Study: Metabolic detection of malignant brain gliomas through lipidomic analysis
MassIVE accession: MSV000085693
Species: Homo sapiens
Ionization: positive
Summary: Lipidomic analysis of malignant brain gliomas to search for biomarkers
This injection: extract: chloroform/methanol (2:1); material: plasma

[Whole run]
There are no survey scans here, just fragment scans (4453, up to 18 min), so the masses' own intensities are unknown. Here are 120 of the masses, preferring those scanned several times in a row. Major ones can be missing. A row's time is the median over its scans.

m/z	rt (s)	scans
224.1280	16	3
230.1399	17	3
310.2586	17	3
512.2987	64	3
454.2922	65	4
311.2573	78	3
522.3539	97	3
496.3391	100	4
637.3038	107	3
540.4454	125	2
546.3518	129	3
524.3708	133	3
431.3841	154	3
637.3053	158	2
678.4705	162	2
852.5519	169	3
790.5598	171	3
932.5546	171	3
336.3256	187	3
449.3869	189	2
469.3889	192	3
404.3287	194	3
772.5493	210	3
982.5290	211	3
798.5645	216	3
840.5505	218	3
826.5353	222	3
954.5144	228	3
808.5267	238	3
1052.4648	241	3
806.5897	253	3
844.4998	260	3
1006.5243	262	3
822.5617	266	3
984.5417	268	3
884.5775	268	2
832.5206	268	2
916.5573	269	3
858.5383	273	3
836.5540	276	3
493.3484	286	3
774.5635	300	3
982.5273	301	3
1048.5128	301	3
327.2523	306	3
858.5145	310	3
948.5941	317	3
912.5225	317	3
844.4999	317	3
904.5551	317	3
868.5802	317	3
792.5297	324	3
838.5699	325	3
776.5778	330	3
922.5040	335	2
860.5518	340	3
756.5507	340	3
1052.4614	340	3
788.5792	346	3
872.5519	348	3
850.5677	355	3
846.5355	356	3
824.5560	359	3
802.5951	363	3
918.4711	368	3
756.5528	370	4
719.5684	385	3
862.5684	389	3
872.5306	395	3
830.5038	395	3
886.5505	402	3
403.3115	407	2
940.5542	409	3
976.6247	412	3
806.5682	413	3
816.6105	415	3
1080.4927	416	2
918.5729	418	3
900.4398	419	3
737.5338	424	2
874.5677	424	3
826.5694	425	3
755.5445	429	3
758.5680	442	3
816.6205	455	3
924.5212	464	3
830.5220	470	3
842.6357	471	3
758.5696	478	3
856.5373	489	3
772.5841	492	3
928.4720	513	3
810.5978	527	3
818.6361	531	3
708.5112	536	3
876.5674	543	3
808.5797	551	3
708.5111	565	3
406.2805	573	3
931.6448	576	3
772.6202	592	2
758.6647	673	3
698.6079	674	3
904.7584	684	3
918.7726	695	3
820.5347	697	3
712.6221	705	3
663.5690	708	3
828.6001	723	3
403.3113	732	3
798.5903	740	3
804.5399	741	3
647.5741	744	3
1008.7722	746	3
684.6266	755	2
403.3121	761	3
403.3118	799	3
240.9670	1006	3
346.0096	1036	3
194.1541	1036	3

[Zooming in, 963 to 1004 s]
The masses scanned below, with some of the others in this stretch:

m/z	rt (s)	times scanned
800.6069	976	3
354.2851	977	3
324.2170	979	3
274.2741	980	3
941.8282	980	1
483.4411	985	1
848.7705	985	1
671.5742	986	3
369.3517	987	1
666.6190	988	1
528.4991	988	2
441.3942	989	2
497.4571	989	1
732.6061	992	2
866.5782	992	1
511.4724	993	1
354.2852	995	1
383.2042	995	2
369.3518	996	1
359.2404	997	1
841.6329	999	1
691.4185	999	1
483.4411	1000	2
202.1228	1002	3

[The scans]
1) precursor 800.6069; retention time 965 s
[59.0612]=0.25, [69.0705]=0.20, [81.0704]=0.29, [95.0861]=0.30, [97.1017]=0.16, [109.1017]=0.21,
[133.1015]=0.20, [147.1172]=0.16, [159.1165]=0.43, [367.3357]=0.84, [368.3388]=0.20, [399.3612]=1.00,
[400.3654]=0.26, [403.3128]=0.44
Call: By mass alone: 147.1172 C11H15+, 133.1015 C10H13+, 109.1017 C8H13+, 97.1017 C7H13+, 95.0861 C7H11+, 81.0704 C6H9+, 69.0705 C5H9+, 59.0612 C2H7N2+. No formula scored well. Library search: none.

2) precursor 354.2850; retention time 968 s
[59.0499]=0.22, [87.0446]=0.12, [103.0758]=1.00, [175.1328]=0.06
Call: C17H40NO6+; most likely C17H36O6 as [M+NH4]+. No structure assigned. Likely class: Organooxygen compounds.
Ranked candidates for C17H36O6 [M+NH4]+: CCCCOCCOCCOCOCCOCCOCCCC, p=0.42; something else, p=0.58
Assigned peaks: 59.0499 C3H7O+; 87.0446 C4H7O2+; 103.0758 C5H11O2+; 175.1328 C9H19O3+

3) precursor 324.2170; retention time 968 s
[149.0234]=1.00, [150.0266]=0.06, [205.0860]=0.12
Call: [M+NH4]+ of C18H26O4; a weak lead is 2-O-(3-methylbutyl) 1-O-pentyl benzene-1,2-dicarboxylate, CCCCCOC(=O)c1ccccc1C(=O)OCCC(C)C or something close to it. Likely class: Benzene and substituted derivatives.
Assigned peaks: 149.0234 C8H5O3+

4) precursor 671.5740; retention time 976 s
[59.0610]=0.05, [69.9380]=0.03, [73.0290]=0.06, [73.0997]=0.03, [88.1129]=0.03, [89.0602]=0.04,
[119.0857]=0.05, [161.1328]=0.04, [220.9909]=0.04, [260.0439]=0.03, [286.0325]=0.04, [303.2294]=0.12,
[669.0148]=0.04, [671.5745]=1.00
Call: A weak lead: CE 18:2, C45H76O2, [M+Na]+. This scan alone may not settle the call.
Assigned peaks: 73.0290 C3H5O2+; 119.0857 C9H11+; 161.1328 C12H17+; 303.2294 C18H32NaO2+; 671.5745 precursor

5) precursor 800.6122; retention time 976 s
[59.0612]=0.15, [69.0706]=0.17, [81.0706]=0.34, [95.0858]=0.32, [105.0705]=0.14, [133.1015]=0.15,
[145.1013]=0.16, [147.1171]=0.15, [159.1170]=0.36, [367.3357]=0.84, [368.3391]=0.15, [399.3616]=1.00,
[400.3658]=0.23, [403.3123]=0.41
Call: By mass alone: 159.1170 C12H15+, 147.1171 C11H15+, 145.1013 C11H13+, 133.1015 C10H13+, 105.0705 C8H9+, 95.0858 C7H11+, 81.0706 C6H9+, 69.0706 C5H9+, 59.0612 C2H7N2+. No formula scored well. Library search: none.

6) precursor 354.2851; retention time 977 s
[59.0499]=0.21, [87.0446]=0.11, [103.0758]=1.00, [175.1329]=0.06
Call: C17H40NO6+; most likely C17H36O6 as [M+NH4]+. No structure assigned. Likely class: Organooxygen compounds.
Ranked candidates for C17H36O6 [M+NH4]+: CCCCOCCOCCOCOCCOCCOCCCC, p=0.42; something else, p=0.58
Assigned peaks: 59.0499 C3H7O+; 87.0446 C4H7O2+; 103.0758 C5H11O2+; 175.1329 C9H19O3+

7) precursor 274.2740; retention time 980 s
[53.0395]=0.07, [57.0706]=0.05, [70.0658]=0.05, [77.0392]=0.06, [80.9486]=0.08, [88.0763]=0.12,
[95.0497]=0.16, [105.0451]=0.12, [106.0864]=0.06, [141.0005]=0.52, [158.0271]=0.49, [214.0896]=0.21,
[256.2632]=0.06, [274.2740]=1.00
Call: The ion is C16H36NO2+. Much of the strong signal is not assigned to this ion.

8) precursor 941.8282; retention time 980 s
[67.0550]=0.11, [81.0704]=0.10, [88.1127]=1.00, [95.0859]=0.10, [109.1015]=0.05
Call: The ion is C59H109N2O6+. Another ion of the same compound would help confirm this.
Assigned peaks: 67.0550 C5H7+; 81.0704 C6H9+; 88.1127 C5H14N+; 95.0859 C7H11+; 109.1015 C8H13+

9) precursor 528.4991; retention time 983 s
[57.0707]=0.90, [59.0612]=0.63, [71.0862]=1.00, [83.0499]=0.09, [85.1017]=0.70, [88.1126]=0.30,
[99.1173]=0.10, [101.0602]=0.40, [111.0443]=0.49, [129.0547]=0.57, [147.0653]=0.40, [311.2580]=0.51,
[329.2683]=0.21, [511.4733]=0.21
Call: The ion is C32H66NO4+. Likely class: Fatty Acyls.
Assigned peaks: 57.0707 C4H9+; 71.0862 C5H11+; 83.0499 C5H7O+; 85.1017 C6H13+; 99.1173 C7H15+; 101.0602 C5H9O2+; 111.0443 C6H7O2+; 129.0547 C6H9O3+; 147.0653 C6H11O4+; 329.2683 C19H37O4+; 511.4733 C32H63O4+

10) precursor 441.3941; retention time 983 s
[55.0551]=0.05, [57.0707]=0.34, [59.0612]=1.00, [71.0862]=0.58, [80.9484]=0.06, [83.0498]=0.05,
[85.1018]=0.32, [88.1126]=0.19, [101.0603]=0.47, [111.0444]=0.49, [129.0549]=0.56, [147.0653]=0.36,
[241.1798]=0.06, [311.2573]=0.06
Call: C27H53O4+; most likely C27H52O4 as [M+H]+. No structure assigned. Likely class: Fatty Acyls.
Ranked candidates for C27H52O4 [M+H]+: CCCCCCCCCCCCCOC(=O)CCCCC(=O)OCCCCCCCC (in silico), p=0.14; something else, p=0.86
Assigned peaks: 55.0551 C4H7+; 57.0707 C4H9+; 71.0862 C5H11+; 83.0498 C5H7O+; 85.1018 C6H13+; 101.0603 C5H9O2+; 111.0444 C6H7O2+; 129.0549 C6H9O3+; 147.0653 C6H11O4+; 241.1798 C14H25O3+; 311.2573 C19H35O3+

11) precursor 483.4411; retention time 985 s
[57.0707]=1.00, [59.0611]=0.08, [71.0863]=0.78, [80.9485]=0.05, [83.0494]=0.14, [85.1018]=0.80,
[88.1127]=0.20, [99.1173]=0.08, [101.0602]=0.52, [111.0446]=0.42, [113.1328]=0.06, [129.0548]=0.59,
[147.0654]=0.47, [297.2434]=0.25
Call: C30H59O4+; most likely C30H58O4 as [M+H]+. No structure assigned. Likely class: Fatty Acyls.
Ranked candidates for C30H58O4 [M+H]+: bis(10-methylundecyl) hexanedioate, CC(C)CCCCCCCCCOC(=O)CCCCC(=O)OCCCCCCCCCC(C)C, p=0.24; didodecyl hexanedioate, CCCCCCCCCCCCOC(=O)CCCCC(=O)OCCCCCCCCCCCC, p=0.09; bis(2-ethyldecyl) hexanedioate, CCCCCCCCC(CC)COC(=O)CCCCC(=O)OCC(CC)CCCCCCCC, p=0.05; bis(2-butyloctyl) hexanedioate, CCCCCCC(CCCC)COC(=O)CCCCC(=O)OCC(CCCC)CCCCCC, p=0.04; something else, p=0.58
Assigned peaks: 57.0707 C4H9+; 71.0863 C5H11+; 83.0494 C5H7O+; 85.1018 C6H13+; 99.1173 C7H15+; 101.0602 C5H9O2+; 111.0446 C6H7O2+; 113.1328 C8H17+; 129.0548 C6H9O3+; 147.0654 C6H11O4+; 297.2434 C18H33O3+

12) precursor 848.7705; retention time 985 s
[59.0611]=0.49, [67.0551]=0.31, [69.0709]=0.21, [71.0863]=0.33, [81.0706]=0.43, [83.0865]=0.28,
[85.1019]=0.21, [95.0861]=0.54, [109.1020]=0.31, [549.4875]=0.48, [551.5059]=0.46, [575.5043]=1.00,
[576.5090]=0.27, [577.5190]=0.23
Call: Level 3: TG 50:2 | C53H98O6 | [M+NH4]+.
Assigned peaks: 67.0551 C5H7+; 69.0709 C5H9+; 71.0863 C5H11+; 81.0706 C6H9+; 83.0865 C6H11+; 85.1019 C6H13+; 95.0861 C7H11+; 109.1020 C8H13+; 549.4875 C35H65O4+; 551.5059 C35H67O4+; 575.5043 C37H67O4+; 577.5190 C37H69O4+

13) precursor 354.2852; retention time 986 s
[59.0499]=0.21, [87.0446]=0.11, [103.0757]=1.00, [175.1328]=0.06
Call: C17H40NO6+; most likely C17H36O6 as [M+NH4]+. No structure assigned. Likely class: Organooxygen compounds.
Ranked candidates for C17H36O6 [M+NH4]+: CCCCOCCOCCOCOCCOCCOCCCC, p=0.42; something else, p=0.58
Assigned peaks: 59.0499 C3H7O+; 87.0446 C4H7O2+; 103.0757 C5H11O2+; 175.1328 C9H19O3+

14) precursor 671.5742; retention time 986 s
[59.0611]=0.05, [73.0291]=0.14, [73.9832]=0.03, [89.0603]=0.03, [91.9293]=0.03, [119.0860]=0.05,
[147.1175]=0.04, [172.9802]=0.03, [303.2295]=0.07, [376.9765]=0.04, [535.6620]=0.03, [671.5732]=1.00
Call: Probably CE 18:2, C45H76O2, as [M+Na]+. Another ion of the same compound would help confirm this.
Assigned peaks: 73.0291 C3H5O2+; 119.0860 C9H11+; 147.1175 C11H15+; 303.2295 C18H32NaO2+; 671.5732 precursor

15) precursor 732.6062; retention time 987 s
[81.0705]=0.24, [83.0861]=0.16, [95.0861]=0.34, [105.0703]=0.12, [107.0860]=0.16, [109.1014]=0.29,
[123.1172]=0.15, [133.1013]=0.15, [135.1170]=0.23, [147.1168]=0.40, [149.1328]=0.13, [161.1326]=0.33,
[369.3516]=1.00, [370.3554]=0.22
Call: By mass alone: 161.1326 C12H17+, 149.1328 C11H17+, 147.1168 C11H15+, 135.1170 C10H15+, 133.1013 C10H13+, 123.1172 C9H15+, 109.1014 C8H13+, 107.0860 C8H11+, 105.0703 C8H9+, 95.0861 C7H11+, 83.0861 C6H11+, 81.0705 C6H9+. Formula candidates: C52H78NO+, score 0.10. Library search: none.

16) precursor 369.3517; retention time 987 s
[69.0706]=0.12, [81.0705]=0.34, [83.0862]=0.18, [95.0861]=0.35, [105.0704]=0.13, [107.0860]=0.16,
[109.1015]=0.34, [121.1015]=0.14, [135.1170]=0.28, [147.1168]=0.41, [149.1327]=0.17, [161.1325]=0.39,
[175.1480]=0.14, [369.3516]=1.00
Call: The ion is C27H45+. Likely class: Steroids and steroid derivatives. May be an in-source fragment.
Assigned peaks: 69.0706 C5H9+; 81.0705 C6H9+; 83.0862 C6H11+; 95.0861 C7H11+; 105.0704 C8H9+; 107.0860 C8H11+; 109.1015 C8H13+; 121.1015 C9H13+; 135.1170 C10H15+; 147.1168 C11H15+; 149.1327 C11H17+; 161.1325 C12H17+; 175.1480 C13H19+; 369.3516 precursor

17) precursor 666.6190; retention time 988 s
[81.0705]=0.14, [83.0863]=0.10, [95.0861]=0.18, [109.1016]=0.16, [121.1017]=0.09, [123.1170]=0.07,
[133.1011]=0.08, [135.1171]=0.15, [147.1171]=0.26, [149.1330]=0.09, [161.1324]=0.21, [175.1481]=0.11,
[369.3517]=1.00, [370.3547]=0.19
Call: CE 18:2, C45H76O2, [M+NH4]+; cholesteryl ester by its class-specific fragments.
Assigned peaks: 81.0705 C6H9+; 83.0863 C6H11+; 95.0861 C7H11+; 109.1016 C8H13+; 121.1017 C9H13+; 123.1170 C9H15+; 133.1011 C10H13+; 135.1171 C10H15+; 147.1171 C11H15+; 149.1330 C11H17+; 161.1324 C12H17+; 175.1481 C13H19+; 369.3517 C27H45+

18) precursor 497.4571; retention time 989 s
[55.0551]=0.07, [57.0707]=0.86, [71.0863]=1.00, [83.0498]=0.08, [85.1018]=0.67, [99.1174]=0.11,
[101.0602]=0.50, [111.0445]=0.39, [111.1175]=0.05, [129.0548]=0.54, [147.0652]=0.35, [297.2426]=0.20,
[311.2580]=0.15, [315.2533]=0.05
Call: The ion is C31H61O4+. Likely class: Fatty Acyls.
Assigned peaks: 55.0551 C4H7+; 57.0707 C4H9+; 71.0863 C5H11+; 83.0498 C5H7O+; 85.1018 C6H13+; 99.1174 C7H15+; 101.0602 C5H9O2+; 111.0445 C6H7O2+; 111.1175 C8H15+; 129.0548 C6H9O3+; 147.0652 C6H11O4+; 297.2426 C18H33O3+; 311.2580 C19H35O3+; 315.2533 C18H35O4+

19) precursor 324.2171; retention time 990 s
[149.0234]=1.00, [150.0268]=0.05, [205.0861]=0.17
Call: [M+NH4]+ of C18H26O4; a weak lead is 2-O-(3-methylbutyl) 1-O-pentyl benzene-1,2-dicarboxylate, CCCCCOC(=O)c1ccccc1C(=O)OCCC(C)C or something close to it. Likely class: Benzene and substituted derivatives.
Assigned peaks: 149.0234 C8H5O3+

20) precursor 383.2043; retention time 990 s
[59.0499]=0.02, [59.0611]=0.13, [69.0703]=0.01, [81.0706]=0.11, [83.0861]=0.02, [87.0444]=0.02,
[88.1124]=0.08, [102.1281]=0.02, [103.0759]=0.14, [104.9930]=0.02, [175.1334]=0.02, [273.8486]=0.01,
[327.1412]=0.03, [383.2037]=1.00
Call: [M+Na]+ of C18H32O7; best candidate, uncertain: Tributyl citrate, CCCCOC(=O)CC(O)(CC(=O)OCCCC)C(=O)OCCCC.
Ranked candidates for C18H32O7 [M+Na]+: Tributyl citrate, CCCCOC(=O)CC(O)(CC(=O)OCCCC)C(=O)OCCCC, p=0.69; something else, p=0.31
Assigned peaks: 59.0499 C3H7O+; 69.0703 C5H9+; 81.0706 C6H9+; 83.0861 C6H11+; 87.0444 C4H7O2+; 103.0759 C5H11O2+; 175.1334 C9H19O3+; 327.1412 C14H24NaO7+; 383.2037 precursor

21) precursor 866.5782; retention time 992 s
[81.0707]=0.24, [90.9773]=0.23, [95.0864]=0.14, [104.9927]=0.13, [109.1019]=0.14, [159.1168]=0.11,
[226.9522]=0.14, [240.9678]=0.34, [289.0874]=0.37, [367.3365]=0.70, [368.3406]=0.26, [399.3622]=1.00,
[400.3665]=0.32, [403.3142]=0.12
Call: By mass alone: 159.1168 C12H15+, 109.1019 C8H13+, 95.0864 C7H11+, 81.0707 C6H9+. No formula scored well. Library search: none.

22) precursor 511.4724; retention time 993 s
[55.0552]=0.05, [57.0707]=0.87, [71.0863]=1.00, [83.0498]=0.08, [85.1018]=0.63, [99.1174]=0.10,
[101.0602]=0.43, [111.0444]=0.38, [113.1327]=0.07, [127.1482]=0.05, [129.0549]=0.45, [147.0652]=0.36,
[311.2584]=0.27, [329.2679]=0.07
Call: The ion is C32H63O4+. Likely class: Fatty Acyls.
Assigned peaks: 55.0552 C4H7+; 57.0707 C4H9+; 71.0863 C5H11+; 83.0498 C5H7O+; 85.1018 C6H13+; 99.1174 C7H15+; 101.0602 C5H9O2+; 111.0444 C6H7O2+; 113.1327 C8H17+; 127.1482 C9H19+; 129.0549 C6H9O3+; 147.0652 C6H11O4+; 311.2584 C19H35O3+; 329.2679 C19H37O4+

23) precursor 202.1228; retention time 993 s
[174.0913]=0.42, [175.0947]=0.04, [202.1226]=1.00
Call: [M+H]+ of C13H15NO; best candidate, uncertain: 6-ethoxy-2,4-dimethylquinoline, CCOc1ccc2nc(C)cc(C)c2c1.
Ranked candidates for C13H15NO [M+H]+: 6-ethoxy-2,4-dimethylquinoline, CCOc1ccc2nc(C)cc(C)c2c1, p=0.66; something else, p=0.34
Assigned peaks: 174.0913 C11H12NO+; 202.1226 precursor

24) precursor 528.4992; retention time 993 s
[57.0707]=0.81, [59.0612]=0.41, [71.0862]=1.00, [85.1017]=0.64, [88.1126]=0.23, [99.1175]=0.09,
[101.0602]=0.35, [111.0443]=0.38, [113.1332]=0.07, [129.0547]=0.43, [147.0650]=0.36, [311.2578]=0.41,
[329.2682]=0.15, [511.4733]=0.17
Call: The ion is C32H66NO4+. Likely class: Fatty Acyls.
Assigned peaks: 57.0707 C4H9+; 71.0862 C5H11+; 85.1017 C6H13+; 99.1175 C7H15+; 101.0602 C5H9O2+; 111.0443 C6H7O2+; 113.1332 C8H17+; 129.0547 C6H9O3+; 147.0650 C6H11O4+; 329.2682 C19H37O4+; 511.4733 C32H63O4+

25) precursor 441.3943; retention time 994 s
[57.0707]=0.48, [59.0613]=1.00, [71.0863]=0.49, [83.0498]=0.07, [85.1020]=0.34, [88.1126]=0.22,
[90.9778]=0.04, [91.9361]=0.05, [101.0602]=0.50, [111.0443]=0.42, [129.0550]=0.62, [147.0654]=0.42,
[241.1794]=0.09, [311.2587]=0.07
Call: C27H53O4+; most likely C27H52O4 as [M+H]+. No structure assigned. Likely class: Fatty Acyls.
Ranked candidates for C27H52O4 [M+H]+: CCCCCCCCCCCCCOC(=O)CCCCC(=O)OCCCCCCCC (in silico), p=0.14; something else, p=0.86
Assigned peaks: 57.0707 C4H9+; 71.0863 C5H11+; 83.0498 C5H7O+; 85.1020 C6H13+; 101.0602 C5H9O2+; 111.0443 C6H7O2+; 129.0550 C6H9O3+; 147.0654 C6H11O4+; 241.1794 C14H25O3+; 311.2587 C19H35O3+

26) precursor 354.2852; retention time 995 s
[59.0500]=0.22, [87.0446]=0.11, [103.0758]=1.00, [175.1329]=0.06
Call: C17H40NO6+; most likely C17H36O6 as [M+NH4]+. No structure assigned. Likely class: Organooxygen compounds.
Ranked candidates for C17H36O6 [M+NH4]+: CCCCOCCOCCOCOCCOCCOCCCC, p=0.42; something else, p=0.58
Assigned peaks: 59.0500 C3H7O+; 87.0446 C4H7O2+; 103.0758 C5H11O2+; 175.1329 C9H19O3+

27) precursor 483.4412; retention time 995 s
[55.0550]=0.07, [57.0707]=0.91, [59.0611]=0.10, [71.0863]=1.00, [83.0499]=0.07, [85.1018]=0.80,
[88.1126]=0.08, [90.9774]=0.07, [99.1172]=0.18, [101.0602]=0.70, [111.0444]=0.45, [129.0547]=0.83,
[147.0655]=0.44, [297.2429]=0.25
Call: C30H59O4+; most likely C30H58O4 as [M+H]+. No structure assigned. Likely class: Fatty Acyls.
Ranked candidates for C30H58O4 [M+H]+: bis(10-methylundecyl) hexanedioate, CC(C)CCCCCCCCCOC(=O)CCCCC(=O)OCCCCCCCCCC(C)C, p=0.24; didodecyl hexanedioate, CCCCCCCCCCCCOC(=O)CCCCC(=O)OCCCCCCCCCCCC, p=0.09; bis(2-ethyldecyl) hexanedioate, CCCCCCCCC(CC)COC(=O)CCCCC(=O)OCC(CC)CCCCCCCC, p=0.05; bis(2-butyloctyl) hexanedioate, CCCCCCC(CCCC)COC(=O)CCCCC(=O)OCC(CCCC)CCCCCC, p=0.04; something else, p=0.58
Assigned peaks: 55.0550 C4H7+; 57.0707 C4H9+; 71.0863 C5H11+; 83.0499 C5H7O+; 85.1018 C6H13+; 99.1172 C7H15+; 101.0602 C5H9O2+; 111.0444 C6H7O2+; 129.0547 C6H9O3+; 147.0655 C6H11O4+; 297.2429 C18H33O3+

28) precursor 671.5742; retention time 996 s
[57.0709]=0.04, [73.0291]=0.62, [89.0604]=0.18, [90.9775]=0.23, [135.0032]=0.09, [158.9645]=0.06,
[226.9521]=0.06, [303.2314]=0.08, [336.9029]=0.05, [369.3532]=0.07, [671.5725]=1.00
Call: Probably CE 18:2, C45H76O2, as [M+Na]+.
Assigned peaks: 57.0709 C4H9+; 73.0291 C3H5O2+; 369.3532 C27H45+; 671.5725 precursor

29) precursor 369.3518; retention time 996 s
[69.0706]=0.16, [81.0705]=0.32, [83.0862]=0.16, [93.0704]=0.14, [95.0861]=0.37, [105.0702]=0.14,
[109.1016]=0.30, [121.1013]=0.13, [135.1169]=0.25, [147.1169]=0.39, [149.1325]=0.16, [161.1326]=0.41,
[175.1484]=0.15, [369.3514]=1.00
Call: The ion is C27H45+. Likely class: Steroids and steroid derivatives. May be an in-source fragment.
Assigned peaks: 69.0706 C5H9+; 81.0705 C6H9+; 83.0862 C6H11+; 93.0704 C7H9+; 95.0861 C7H11+; 105.0702 C8H9+; 109.1016 C8H13+; 121.1013 C9H13+; 135.1169 C10H15+; 147.1169 C11H15+; 149.1325 C11H17+; 161.1326 C12H17+; 175.1484 C13H19+; 369.3514 precursor

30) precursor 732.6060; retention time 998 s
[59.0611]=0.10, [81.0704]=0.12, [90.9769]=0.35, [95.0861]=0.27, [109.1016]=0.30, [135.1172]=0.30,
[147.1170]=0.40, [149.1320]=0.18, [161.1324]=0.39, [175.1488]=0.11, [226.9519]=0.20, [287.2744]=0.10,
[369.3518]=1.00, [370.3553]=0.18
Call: By mass alone: 161.1324 C12H17+, 147.1170 C11H15+, 135.1172 C10H15+, 109.1016 C8H13+, 95.0861 C7H11+, 81.0704 C6H9+, 59.0611 C2H7N2+. No formula scored well. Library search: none.

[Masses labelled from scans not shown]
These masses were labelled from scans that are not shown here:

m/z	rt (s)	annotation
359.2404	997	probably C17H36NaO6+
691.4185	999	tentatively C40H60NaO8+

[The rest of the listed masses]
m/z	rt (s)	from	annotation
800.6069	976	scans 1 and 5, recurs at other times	unknown (perhaps background, or a peak's tail)
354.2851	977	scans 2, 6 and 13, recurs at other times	probably C17H36O6 [M+NH4]+ (perhaps background, or a peak's tail)
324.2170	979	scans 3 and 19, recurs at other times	tentatively 2-O-(3-methylbutyl) 1-O-pentyl benzene-1,2-dicarboxylate or an isomer, C18H26O4 [M+NH4]+, usually a lab contaminant (perhaps background, or a peak's tail)
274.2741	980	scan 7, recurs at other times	probably C16H36NO2+ (the spectrum may be mixed) (perhaps background, or a peak's tail)
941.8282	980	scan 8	probably C59H109N2O6+
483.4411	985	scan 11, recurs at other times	probably C30H58O4 [M+H]+ (perhaps background, or a peak's tail)
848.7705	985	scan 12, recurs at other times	TG 50:2, C53H98O6 [M+NH4]+ (perhaps background, or a peak's tail)
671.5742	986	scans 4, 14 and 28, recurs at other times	likely CE 18:2, C45H76O2 [M+Na]+ (perhaps background, or a peak's tail)
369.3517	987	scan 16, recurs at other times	C27H45+ (perhaps background, or a peak's tail)
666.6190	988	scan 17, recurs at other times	CE 18:2, C45H76O2 [M+NH4]+ (perhaps background, or a peak's tail)
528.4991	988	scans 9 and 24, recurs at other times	C32H66NO4+ (perhaps background, or a peak's tail)
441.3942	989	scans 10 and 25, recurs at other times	probably C27H52O4 [M+H]+ (perhaps background, or a peak's tail)
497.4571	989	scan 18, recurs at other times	C31H61O4+ (perhaps background, or a peak's tail)
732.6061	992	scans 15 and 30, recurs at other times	unknown (perhaps background, or a peak's tail)
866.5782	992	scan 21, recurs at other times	unknown (perhaps background, or a peak's tail)
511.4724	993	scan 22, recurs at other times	C32H63O4+ (perhaps background, or a peak's tail)
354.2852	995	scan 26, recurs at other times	probably C17H36O6 [M+NH4]+ (perhaps background, or a peak's tail)
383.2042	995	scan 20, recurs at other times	tentatively Tributyl citrate, C18H32O7 [M+Na]+, usually a lab contaminant (perhaps background, or a peak's tail)
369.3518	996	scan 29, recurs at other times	C27H45+ (perhaps background, or a peak's tail)
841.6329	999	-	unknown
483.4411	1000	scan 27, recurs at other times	probably C30H58O4 [M+H]+ (perhaps background, or a peak's tail)
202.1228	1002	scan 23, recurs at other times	tentatively 6-ethoxy-2,4-dimethylquinoline, C13H15NO [M+H]+ (perhaps background, or a peak's tail)